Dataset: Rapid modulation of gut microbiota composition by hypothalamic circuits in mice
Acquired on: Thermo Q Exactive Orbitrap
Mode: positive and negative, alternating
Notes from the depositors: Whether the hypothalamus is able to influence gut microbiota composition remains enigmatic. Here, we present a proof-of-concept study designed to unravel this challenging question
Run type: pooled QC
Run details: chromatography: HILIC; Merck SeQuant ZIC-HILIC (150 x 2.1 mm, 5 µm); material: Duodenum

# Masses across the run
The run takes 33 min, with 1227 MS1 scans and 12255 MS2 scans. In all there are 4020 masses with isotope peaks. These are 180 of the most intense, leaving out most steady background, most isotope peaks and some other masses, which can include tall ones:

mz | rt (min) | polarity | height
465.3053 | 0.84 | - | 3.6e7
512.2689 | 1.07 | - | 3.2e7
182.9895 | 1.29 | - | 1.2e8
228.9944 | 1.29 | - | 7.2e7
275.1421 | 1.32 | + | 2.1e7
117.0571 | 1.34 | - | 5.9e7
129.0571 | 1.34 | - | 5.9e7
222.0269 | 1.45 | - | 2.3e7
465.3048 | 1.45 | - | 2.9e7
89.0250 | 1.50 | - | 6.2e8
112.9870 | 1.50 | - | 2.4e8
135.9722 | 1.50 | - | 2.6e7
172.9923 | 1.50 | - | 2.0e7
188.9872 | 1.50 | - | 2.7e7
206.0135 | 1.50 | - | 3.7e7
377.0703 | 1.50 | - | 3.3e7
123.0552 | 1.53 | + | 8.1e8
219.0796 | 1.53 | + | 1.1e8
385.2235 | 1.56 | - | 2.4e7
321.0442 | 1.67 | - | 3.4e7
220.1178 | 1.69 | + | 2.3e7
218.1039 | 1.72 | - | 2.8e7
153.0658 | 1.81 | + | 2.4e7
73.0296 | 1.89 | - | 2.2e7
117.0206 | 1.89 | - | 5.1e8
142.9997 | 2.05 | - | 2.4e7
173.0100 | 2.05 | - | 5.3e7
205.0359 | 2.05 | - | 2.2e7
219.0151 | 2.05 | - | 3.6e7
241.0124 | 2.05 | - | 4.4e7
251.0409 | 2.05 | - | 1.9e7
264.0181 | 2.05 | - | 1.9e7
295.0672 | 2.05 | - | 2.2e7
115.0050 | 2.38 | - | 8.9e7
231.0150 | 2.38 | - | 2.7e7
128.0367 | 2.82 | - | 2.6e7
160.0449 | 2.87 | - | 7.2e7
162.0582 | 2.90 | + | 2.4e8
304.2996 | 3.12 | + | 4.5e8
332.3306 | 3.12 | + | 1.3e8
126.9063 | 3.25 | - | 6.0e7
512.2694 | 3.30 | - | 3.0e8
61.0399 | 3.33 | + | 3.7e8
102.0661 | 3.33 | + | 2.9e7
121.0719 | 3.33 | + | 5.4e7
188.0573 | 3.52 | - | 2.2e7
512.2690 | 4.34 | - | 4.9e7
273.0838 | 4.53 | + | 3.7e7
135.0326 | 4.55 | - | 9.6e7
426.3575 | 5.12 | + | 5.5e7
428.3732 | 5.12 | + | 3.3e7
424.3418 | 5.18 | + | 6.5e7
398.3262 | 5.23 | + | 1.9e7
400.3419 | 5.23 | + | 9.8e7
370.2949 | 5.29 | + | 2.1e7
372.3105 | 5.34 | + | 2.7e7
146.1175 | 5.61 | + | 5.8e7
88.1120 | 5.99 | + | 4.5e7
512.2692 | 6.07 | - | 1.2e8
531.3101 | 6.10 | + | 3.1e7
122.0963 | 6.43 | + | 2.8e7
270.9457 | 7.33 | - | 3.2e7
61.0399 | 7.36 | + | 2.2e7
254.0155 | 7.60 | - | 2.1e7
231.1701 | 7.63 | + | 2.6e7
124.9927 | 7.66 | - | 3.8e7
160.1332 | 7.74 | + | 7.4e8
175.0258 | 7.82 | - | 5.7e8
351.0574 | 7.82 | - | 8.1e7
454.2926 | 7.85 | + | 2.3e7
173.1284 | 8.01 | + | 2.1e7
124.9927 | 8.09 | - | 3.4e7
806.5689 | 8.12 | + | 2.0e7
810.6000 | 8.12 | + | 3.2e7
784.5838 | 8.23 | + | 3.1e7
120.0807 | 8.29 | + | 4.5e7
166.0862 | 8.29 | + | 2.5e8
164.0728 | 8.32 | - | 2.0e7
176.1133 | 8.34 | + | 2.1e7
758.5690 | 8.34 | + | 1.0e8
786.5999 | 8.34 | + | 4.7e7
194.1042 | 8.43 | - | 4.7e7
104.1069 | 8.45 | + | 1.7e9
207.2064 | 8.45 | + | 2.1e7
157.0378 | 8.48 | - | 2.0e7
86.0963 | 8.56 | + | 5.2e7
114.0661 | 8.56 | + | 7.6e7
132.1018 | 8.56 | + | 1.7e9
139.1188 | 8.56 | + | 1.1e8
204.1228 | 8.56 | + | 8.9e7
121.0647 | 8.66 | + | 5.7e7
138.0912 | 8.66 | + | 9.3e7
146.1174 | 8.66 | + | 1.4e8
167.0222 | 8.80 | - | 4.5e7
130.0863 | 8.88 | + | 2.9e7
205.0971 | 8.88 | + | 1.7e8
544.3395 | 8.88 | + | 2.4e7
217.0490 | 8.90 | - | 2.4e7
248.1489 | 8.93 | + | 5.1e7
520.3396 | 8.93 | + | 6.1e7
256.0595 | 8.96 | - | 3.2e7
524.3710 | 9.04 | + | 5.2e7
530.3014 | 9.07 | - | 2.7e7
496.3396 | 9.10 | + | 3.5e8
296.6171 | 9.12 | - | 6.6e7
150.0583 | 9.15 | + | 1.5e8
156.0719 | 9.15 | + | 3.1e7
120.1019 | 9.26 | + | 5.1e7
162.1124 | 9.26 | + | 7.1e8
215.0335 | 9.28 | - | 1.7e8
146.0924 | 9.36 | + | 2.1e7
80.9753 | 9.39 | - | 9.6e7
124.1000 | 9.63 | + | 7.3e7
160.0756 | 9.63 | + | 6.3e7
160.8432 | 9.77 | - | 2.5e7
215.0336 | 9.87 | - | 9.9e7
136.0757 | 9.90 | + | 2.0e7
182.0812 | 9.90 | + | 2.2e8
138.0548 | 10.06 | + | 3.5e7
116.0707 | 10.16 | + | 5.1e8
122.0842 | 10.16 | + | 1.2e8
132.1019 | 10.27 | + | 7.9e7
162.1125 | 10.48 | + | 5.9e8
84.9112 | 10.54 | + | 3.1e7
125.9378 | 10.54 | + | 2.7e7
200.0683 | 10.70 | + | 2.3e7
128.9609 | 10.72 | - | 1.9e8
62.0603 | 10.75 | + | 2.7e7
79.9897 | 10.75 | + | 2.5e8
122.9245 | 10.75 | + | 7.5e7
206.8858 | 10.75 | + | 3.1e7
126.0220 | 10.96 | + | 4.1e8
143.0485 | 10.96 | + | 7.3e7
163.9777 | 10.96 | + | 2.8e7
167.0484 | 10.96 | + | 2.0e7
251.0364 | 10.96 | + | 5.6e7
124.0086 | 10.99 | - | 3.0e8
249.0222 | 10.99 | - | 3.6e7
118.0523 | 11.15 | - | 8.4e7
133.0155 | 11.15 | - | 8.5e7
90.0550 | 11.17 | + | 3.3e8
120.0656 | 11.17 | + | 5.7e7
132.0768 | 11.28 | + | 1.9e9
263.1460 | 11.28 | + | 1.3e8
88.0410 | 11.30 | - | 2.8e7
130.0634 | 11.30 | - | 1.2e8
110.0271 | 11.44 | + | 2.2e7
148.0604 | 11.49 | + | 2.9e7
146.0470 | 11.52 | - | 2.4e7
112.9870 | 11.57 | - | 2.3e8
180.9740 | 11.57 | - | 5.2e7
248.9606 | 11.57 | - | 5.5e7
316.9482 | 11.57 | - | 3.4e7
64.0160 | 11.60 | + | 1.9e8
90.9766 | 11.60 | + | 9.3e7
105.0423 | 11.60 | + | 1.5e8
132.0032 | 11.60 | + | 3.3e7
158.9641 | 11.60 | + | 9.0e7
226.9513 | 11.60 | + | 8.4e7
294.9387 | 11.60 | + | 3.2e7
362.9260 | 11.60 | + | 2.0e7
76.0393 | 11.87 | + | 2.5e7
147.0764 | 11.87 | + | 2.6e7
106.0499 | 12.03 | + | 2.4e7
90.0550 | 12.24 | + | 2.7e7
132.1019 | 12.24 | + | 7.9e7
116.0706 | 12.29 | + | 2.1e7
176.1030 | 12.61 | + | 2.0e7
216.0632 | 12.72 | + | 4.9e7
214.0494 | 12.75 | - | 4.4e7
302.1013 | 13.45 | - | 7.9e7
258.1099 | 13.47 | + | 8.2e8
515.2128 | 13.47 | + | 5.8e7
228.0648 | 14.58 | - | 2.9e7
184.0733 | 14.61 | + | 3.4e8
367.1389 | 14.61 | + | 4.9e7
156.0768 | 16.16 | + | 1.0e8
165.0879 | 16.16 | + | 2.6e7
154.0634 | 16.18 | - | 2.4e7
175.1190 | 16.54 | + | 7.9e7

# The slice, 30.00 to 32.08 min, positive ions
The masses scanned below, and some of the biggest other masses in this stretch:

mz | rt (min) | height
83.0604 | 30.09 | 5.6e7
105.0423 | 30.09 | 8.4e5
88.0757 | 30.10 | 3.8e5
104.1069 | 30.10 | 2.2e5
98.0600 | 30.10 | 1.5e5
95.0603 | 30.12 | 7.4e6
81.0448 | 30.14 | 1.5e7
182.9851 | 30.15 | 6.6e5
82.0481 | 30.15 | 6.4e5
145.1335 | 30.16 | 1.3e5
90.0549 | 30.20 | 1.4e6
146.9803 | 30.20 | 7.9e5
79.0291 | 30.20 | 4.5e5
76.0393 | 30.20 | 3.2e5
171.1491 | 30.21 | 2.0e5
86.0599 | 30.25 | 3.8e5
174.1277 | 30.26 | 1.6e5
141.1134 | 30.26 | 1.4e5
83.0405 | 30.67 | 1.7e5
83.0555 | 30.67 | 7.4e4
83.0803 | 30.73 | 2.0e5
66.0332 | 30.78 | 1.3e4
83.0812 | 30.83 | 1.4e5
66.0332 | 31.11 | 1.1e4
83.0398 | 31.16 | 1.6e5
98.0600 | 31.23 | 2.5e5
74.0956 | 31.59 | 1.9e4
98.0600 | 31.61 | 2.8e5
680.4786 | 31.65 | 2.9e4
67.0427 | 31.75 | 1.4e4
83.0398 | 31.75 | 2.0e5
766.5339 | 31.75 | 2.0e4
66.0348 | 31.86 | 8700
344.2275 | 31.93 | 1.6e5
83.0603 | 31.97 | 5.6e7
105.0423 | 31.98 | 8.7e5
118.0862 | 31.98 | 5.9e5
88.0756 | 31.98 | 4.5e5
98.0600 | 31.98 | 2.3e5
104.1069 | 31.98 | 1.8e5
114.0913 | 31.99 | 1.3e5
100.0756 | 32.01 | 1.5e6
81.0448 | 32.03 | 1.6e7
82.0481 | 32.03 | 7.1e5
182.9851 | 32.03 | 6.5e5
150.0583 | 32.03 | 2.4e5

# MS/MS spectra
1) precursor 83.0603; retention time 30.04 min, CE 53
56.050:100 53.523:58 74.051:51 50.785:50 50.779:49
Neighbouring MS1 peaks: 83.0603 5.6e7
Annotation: Likely formula C4H6N2 ([M+H]+, ion C4H7N2+). Some main peaks are unassigned, so the spectrum may be mixed.

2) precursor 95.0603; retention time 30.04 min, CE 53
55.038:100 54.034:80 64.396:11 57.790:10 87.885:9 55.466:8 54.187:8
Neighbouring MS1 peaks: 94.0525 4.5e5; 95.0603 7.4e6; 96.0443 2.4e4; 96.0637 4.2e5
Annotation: The ion is C5H7N2+. Some main peaks are unassigned, so the spectrum may be mixed.

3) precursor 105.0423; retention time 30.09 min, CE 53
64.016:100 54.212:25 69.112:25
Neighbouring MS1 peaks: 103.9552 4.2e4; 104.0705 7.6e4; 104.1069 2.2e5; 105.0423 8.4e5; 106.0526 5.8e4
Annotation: The ion is C4H6N2Na+. Another ion of the same compound would help confirm this.
Annotated peaks:
  m/z 64.016 C2H3NNa+ (loss of C2H3N)

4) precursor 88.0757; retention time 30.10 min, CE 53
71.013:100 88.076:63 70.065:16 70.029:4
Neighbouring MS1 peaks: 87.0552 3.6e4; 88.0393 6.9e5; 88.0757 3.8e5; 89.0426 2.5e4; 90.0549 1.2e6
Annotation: The ion is C4H10NO+. A better scan would help confirm this. The spectrum may be mixed.

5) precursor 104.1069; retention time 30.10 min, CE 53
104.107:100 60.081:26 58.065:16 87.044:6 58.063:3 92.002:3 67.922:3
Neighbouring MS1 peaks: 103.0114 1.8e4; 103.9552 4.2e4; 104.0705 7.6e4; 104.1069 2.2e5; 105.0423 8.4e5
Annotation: Tentatively Choline, C[N+](C)(C)CCO or a related isomer (C5H14NO, [M]+). Class: Organonitrogen compounds.
Chance of each structure:
  Choline, C[N+](C)(C)CCO as [M]+: 0.38
  1-(trimethylazaniumyl)ethanolate, CC([O-])[N+](C)(C)C as [M+H]+: 0.03
  something else: 0.59
Annotated peaks:
  m/z 58.065 C3H8N+ (loss of C2H6O)
  m/z 60.081 C3H10N+ (loss of C2H4O)
  m/z 104.107 C5H14NO+ precursor

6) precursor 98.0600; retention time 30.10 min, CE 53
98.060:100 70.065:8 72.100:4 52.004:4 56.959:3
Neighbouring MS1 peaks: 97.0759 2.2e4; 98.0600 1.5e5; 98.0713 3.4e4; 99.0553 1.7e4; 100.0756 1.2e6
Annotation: The ion is C5H8NO+.

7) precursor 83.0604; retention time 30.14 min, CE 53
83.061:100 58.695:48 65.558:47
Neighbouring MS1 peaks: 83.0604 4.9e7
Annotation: The ion is C4H7N2+. A better scan would help confirm this.

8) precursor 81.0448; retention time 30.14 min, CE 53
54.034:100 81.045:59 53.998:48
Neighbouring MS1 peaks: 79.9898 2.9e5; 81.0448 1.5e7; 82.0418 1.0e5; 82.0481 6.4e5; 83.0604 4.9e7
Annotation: Likely formula C4H4N2 ([M+H]+, ion C4H5N2+).
Chance of each structure for C4H4N2 [M+H]+:
  Pyrimidine, c1cncnc1: 0.37
  Pyrazine, c1cnccn1: 0.18
  Pyridazine, c1ccnnc1: 0.08
  something else: 0.37
Annotated peaks:
  m/z 54.034 C3H4N+ (loss of HCN)
  m/z 81.045 C4H5N2+ precursor

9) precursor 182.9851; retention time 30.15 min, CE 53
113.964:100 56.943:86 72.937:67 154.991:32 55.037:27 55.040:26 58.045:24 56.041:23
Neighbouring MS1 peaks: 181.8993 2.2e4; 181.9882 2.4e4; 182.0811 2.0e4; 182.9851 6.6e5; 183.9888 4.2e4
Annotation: Reads as inorganic or metal-containing ion. A better scan would help confirm this.

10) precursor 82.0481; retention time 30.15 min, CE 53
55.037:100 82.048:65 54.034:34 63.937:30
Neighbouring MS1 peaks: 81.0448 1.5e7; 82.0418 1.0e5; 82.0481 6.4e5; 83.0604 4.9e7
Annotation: The ion is C4H5N2+. What was isolated is the M+1 isotope of that ion.

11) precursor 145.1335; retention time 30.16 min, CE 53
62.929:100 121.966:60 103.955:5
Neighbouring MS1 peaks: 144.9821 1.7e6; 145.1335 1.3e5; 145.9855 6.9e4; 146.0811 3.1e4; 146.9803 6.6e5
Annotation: The ion is C7H17N2O+. Another ion of the same compound would help confirm this. Some main peaks are unassigned, so the spectrum may be mixed. The spectrum may be mixed.

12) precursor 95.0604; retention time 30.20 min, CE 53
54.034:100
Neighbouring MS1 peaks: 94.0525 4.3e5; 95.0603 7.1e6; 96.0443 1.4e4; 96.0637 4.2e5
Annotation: The ion is C5H7N2+.
Annotated peaks:
  m/z 54.034 C3H4N+ (loss of C2H3N)

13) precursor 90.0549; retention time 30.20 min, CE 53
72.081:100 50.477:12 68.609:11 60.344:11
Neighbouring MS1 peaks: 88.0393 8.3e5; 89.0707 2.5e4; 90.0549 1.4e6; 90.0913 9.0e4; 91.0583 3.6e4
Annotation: The ion is C3H8NO2+. A better scan would help confirm this. Some main peaks are unassigned, so the spectrum may be mixed.

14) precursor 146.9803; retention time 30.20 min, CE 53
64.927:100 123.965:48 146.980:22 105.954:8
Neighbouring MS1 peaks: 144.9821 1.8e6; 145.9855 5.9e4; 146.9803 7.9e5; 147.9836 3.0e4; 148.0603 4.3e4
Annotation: Reads as inorganic or metal-containing ion.

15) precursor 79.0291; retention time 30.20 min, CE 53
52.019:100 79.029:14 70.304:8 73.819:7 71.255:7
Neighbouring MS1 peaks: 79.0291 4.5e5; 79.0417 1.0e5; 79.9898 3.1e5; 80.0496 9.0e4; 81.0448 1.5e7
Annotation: Likely formula C4H2N2 ([M+H]+, ion C4H3N2+). A better scan would help confirm this.
Annotated peaks:
  m/z 52.019 C3H2N+ (loss of HCN)
  m/z 79.029 C4H3N2+ precursor

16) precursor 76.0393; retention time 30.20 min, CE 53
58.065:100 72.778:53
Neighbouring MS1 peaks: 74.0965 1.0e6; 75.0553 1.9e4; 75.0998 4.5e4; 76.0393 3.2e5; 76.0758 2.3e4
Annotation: Best ion formula, uncertain: C2H6NO2+. A better scan would help confirm this. Some main peaks are unassigned, so the spectrum may be mixed.

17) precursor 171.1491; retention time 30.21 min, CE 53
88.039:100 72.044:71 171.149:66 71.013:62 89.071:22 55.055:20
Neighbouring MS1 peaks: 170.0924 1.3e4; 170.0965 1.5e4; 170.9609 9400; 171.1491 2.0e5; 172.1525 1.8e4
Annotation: Best ion formula, uncertain: C9H19N2O+.

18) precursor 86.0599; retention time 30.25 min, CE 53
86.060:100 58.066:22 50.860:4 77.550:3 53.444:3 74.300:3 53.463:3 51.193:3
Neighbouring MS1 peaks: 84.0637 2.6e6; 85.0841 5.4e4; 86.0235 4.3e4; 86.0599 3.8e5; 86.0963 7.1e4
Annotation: Likely formula C4H7NO ([M+H]+, ion C4H8NO+). A better scan would help confirm this.
Chance of each structure for C4H7NO [M+H]+:
  2-Pyrrolidinone, OC1=NCCC1: 0.11
  1-(aziridin-1-yl)ethanone, CC(=O)N1CC1: 0.05
  Methacrylamide, C=C(C)C(N)=O: 0.04
  something else: 0.80
Annotated peaks:
  m/z 58.066 C3H8N+ (loss of CO)
  m/z 86.060 C4H8NO+ precursor

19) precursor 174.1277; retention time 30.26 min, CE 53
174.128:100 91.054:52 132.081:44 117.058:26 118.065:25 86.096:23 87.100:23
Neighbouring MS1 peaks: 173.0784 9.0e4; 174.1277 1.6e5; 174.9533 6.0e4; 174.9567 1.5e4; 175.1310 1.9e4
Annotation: Likely formula C12H15N ([M+H]+, ion C12H16N+).
Annotated peaks:
  m/z 86.096 C5H12N+ (loss of C7H4)
  m/z 91.054 C7H7+ (loss of C5H9N)
  m/z 117.058 C8H7N+•
  m/z 118.065 C8H8N+ (loss of C4H8)
  m/z 132.081 C9H10N+ (loss of C3H6)
  m/z 174.128 C12H16N+ precursor

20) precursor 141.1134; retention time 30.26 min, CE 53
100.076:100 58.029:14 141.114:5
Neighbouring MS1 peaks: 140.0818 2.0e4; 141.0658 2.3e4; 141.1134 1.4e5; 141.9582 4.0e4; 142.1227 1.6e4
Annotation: Best ion formula, uncertain: C6H13N4+. A better scan would help confirm this.

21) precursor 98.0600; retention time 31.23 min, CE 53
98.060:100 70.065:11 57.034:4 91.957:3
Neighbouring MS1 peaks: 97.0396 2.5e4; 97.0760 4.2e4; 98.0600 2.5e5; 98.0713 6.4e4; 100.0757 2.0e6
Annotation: The ion is C5H8NO+.
Annotated peaks:
  m/z 57.034 C3H5O+ (loss of C2H3N)
  m/z 70.065 C4H8N+ (loss of CO)
  m/z 98.060 C5H8NO+ precursor

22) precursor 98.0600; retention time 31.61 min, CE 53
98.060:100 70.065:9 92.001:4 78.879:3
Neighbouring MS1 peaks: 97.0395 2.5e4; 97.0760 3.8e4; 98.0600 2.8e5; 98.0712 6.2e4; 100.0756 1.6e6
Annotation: The ion is C5H8NO+.
Chance of each structure:
  Proline, O=C(O)C1CCCN1 as [M+H-H2O]+: 0.11
  3-prop-2-enylaziridin-2-one, C=CCC1NC1=O as [M+H]+: 0.04
  something else: 0.85
Annotated peaks:
  m/z 70.065 C4H8N+ (loss of CO)
  m/z 98.060 C5H8NO+ precursor

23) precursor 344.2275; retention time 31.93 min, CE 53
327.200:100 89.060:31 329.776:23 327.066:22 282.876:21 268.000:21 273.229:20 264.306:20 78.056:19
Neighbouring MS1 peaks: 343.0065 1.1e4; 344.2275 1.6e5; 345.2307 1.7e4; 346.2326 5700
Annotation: Best ion formula, uncertain: C14H34NO8+.

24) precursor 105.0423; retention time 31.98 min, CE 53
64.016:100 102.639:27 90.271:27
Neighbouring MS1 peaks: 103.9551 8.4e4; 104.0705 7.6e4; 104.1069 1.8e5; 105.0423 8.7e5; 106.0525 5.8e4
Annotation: Best ion formula, uncertain: C4H6N2Na+. A better scan would help confirm this.
Annotated peaks:
  m/z 64.016 C2H3NNa+ (loss of C2H3N)

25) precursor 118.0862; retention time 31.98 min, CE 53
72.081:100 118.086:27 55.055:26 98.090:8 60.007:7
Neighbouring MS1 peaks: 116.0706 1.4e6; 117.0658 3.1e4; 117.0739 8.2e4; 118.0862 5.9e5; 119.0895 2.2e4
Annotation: The ion is C5H12NO2+.
Annotated peaks:
  m/z 55.055 C4H7+ (loss of CH5NO2)
  m/z 72.081 C4H10N+ (loss of CH2O2)
  m/z 118.086 C5H12NO2+ precursor

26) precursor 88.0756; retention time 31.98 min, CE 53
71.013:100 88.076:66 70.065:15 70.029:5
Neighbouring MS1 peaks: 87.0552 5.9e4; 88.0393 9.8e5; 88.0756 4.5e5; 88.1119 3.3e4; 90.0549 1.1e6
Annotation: The ion is C4H10NO+. A better scan would help confirm this. The spectrum may be mixed.

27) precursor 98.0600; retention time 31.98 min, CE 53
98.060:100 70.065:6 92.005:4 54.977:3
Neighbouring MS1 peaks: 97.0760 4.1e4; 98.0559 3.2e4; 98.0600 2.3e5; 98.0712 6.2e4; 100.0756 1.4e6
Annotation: Best ion formula, uncertain: C5H8NO+.

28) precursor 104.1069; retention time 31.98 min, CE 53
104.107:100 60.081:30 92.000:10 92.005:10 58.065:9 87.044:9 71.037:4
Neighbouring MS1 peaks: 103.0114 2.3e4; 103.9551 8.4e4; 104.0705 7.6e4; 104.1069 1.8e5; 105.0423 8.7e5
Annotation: The ion is C5H14NO+. A better scan would help confirm this.
Annotated peaks:
  m/z 58.065 C3H8N+ (loss of C2H6O)
  m/z 60.081 C3H10N+ (loss of C2H4O)
  m/z 104.107 C5H14NO+ precursor

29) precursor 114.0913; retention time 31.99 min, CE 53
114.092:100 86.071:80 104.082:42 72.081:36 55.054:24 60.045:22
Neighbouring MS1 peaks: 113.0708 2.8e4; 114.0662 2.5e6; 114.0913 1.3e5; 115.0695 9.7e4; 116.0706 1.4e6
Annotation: The ion is C6H12NO+. The spectrum may be mixed.

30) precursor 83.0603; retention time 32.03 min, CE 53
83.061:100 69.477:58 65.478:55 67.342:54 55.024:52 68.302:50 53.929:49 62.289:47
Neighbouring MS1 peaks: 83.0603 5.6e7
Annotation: The ion is C4H7N2+. A better scan would help confirm this. Some main peaks are unassigned, so the spectrum may be mixed.

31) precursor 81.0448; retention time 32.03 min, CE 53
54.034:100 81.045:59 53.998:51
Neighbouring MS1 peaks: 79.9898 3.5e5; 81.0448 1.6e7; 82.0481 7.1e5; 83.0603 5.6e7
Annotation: Likely formula C4H4N2 ([M+H]+, ion C4H5N2+).
Chance of each structure for C4H4N2 [M+H]+:
  Pyrimidine, c1cncnc1: 0.29
  Pyridazine, c1ccnnc1: 0.07
  Pyrazine, c1cnccn1: 0.07
  something else: 0.57
Annotated peaks:
  m/z 54.034 C3H4N+ (loss of HCN)
  m/z 81.045 C4H5N2+ precursor

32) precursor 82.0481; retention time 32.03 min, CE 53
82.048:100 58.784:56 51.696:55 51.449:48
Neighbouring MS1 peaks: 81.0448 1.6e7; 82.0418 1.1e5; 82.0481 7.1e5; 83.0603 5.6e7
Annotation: The ion is C4H5N2+. What was isolated is the M+1 isotope of that ion.

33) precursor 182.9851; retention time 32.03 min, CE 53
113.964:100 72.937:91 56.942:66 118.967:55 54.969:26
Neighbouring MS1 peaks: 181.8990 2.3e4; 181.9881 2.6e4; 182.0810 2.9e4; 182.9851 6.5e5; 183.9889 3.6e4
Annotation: Reads as inorganic or metal-containing ion.

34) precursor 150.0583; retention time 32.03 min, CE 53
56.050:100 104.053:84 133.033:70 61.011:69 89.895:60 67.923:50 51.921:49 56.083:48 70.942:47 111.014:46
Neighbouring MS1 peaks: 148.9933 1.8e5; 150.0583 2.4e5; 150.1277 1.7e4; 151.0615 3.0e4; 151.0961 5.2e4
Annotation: [M+H]+ of C5H11NO2S; best candidate, uncertain: Methionine, CSCCC(N)C(=O)O.
Chance of each structure for C5H11NO2S [M+H]+:
  Methionine, CSCCC(N)C(=O)O: 0.62
  [(1R)-1-amino-3-methylsulfanylpropyl] formate, CSCCC(N)OC=O: 0.03
  something else: 0.35
Annotated peaks:
  m/z 56.050 C3H6N+ (loss of C2H6O2S)
  m/z 61.011 C2H5S+ (loss of C3H7NO2)
  m/z 104.053 C4H10NS+ (loss of CH2O2)
  m/z 133.033 C5H9O2S+ (loss of NH3)

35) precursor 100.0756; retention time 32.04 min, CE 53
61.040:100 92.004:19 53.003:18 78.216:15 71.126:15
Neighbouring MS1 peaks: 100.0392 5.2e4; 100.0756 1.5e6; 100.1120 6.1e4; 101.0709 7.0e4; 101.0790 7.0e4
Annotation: Best ion formula, uncertain: C5H10NO+. A better scan would help confirm this. Some main peaks are unassigned, so the spectrum may be mixed.

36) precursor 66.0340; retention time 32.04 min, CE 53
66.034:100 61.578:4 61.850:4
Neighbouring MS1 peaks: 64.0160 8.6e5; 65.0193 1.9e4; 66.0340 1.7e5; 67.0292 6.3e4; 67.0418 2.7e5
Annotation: Best ion formula, uncertain: C4H4N+. Another ion of the same compound would help confirm this.

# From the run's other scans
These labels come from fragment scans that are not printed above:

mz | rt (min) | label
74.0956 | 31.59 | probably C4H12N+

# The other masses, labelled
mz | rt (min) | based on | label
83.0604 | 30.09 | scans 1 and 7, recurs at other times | probably C4H6N2 [M+H]+ (the spectrum may be mixed) (perhaps background, or a peak's tail)
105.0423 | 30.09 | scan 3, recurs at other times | probably C4H6N2Na+ (perhaps background, or a peak's tail)
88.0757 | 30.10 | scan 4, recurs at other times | probably C4H10NO+ (the spectrum may be mixed) (perhaps background, or a peak's tail)
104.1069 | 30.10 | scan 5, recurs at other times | tentatively Choline or an isomer, C5H14NO [M]+ (perhaps background, or a peak's tail)
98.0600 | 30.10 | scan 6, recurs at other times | probably C5H8NO+ (perhaps background, or a peak's tail)
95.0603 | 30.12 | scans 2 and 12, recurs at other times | probably C5H7N2+ (the spectrum may be mixed) (perhaps background, or a peak's tail)
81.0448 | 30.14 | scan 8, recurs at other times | probably C4H4N2 [M+H]+ (perhaps background, or a peak's tail)
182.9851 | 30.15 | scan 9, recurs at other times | probably an inorganic or metal-containing ion (perhaps background, or a peak's tail)
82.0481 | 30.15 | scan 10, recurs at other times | perhaps an isotope peak of C4H5N2+ (perhaps background, or a peak's tail)
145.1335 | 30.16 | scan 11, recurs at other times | probably C7H17N2O+ (the spectrum may be mixed) (perhaps background, or a peak's tail)
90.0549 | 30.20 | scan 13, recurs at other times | probably C3H8NO2+ (the spectrum may be mixed) (perhaps background, or a peak's tail)
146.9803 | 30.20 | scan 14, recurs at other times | probably an inorganic or metal-containing ion (perhaps background, or a peak's tail)
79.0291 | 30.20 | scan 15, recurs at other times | probably C4H2N2 [M+H]+ (perhaps background, or a peak's tail)
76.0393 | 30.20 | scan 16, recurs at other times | tentatively C2H6NO2+ (the spectrum may be mixed) (perhaps background, or a peak's tail)
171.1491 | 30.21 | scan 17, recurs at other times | tentatively C9H19N2O+ (perhaps background, or a peak's tail)
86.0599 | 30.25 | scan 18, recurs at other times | probably C4H7NO [M+H]+ (perhaps background, or a peak's tail)
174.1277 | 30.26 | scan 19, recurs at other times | probably C12H15N [M+H]+ (perhaps background, or a peak's tail)
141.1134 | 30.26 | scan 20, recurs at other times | tentatively C6H13N4+ (perhaps background, or a peak's tail)
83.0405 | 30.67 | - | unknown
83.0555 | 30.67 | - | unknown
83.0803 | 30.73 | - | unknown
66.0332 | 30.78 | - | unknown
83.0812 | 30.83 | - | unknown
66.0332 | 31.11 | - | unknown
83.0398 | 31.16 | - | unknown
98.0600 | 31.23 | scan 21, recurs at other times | C5H8NO+ (perhaps background, or a peak's tail)
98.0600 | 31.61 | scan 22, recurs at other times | C5H8NO+ (perhaps background, or a peak's tail)
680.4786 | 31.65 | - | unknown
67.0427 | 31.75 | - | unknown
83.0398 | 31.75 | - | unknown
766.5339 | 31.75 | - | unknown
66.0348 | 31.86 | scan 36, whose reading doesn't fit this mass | unknown
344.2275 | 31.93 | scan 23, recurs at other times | tentatively C14H34NO8+ (perhaps background, or a peak's tail)
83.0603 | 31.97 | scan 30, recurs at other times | probably C4H7N2+ (the spectrum may be mixed) (perhaps background, or a peak's tail)
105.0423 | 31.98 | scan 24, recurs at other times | tentatively C4H6N2Na+ (perhaps background, or a peak's tail)
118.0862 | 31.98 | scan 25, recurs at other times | C5H12NO2+ (perhaps background, or a peak's tail)
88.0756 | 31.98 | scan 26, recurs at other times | probably C4H10NO+ (the spectrum may be mixed) (perhaps background, or a peak's tail)
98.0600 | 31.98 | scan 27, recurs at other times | tentatively C5H8NO+ (perhaps background, or a peak's tail)
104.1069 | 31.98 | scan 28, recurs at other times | probably C5H14NO+ (perhaps background, or a peak's tail)
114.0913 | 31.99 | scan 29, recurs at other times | probably C6H12NO+ (the spectrum may be mixed) (perhaps background, or a peak's tail)
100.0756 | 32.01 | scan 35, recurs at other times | tentatively C5H10NO+ (the spectrum may be mixed) (perhaps background, or a peak's tail)
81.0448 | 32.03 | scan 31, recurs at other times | probably C4H4N2 [M+H]+ (perhaps background, or a peak's tail)
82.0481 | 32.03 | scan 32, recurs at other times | perhaps an isotope peak of C4H5N2+ (perhaps background, or a peak's tail)
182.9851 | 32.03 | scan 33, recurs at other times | probably an inorganic or metal-containing ion (perhaps background, or a peak's tail)
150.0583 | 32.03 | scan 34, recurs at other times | tentatively Methionine, C5H11NO2S [M+H]+ (perhaps background, or a peak's tail)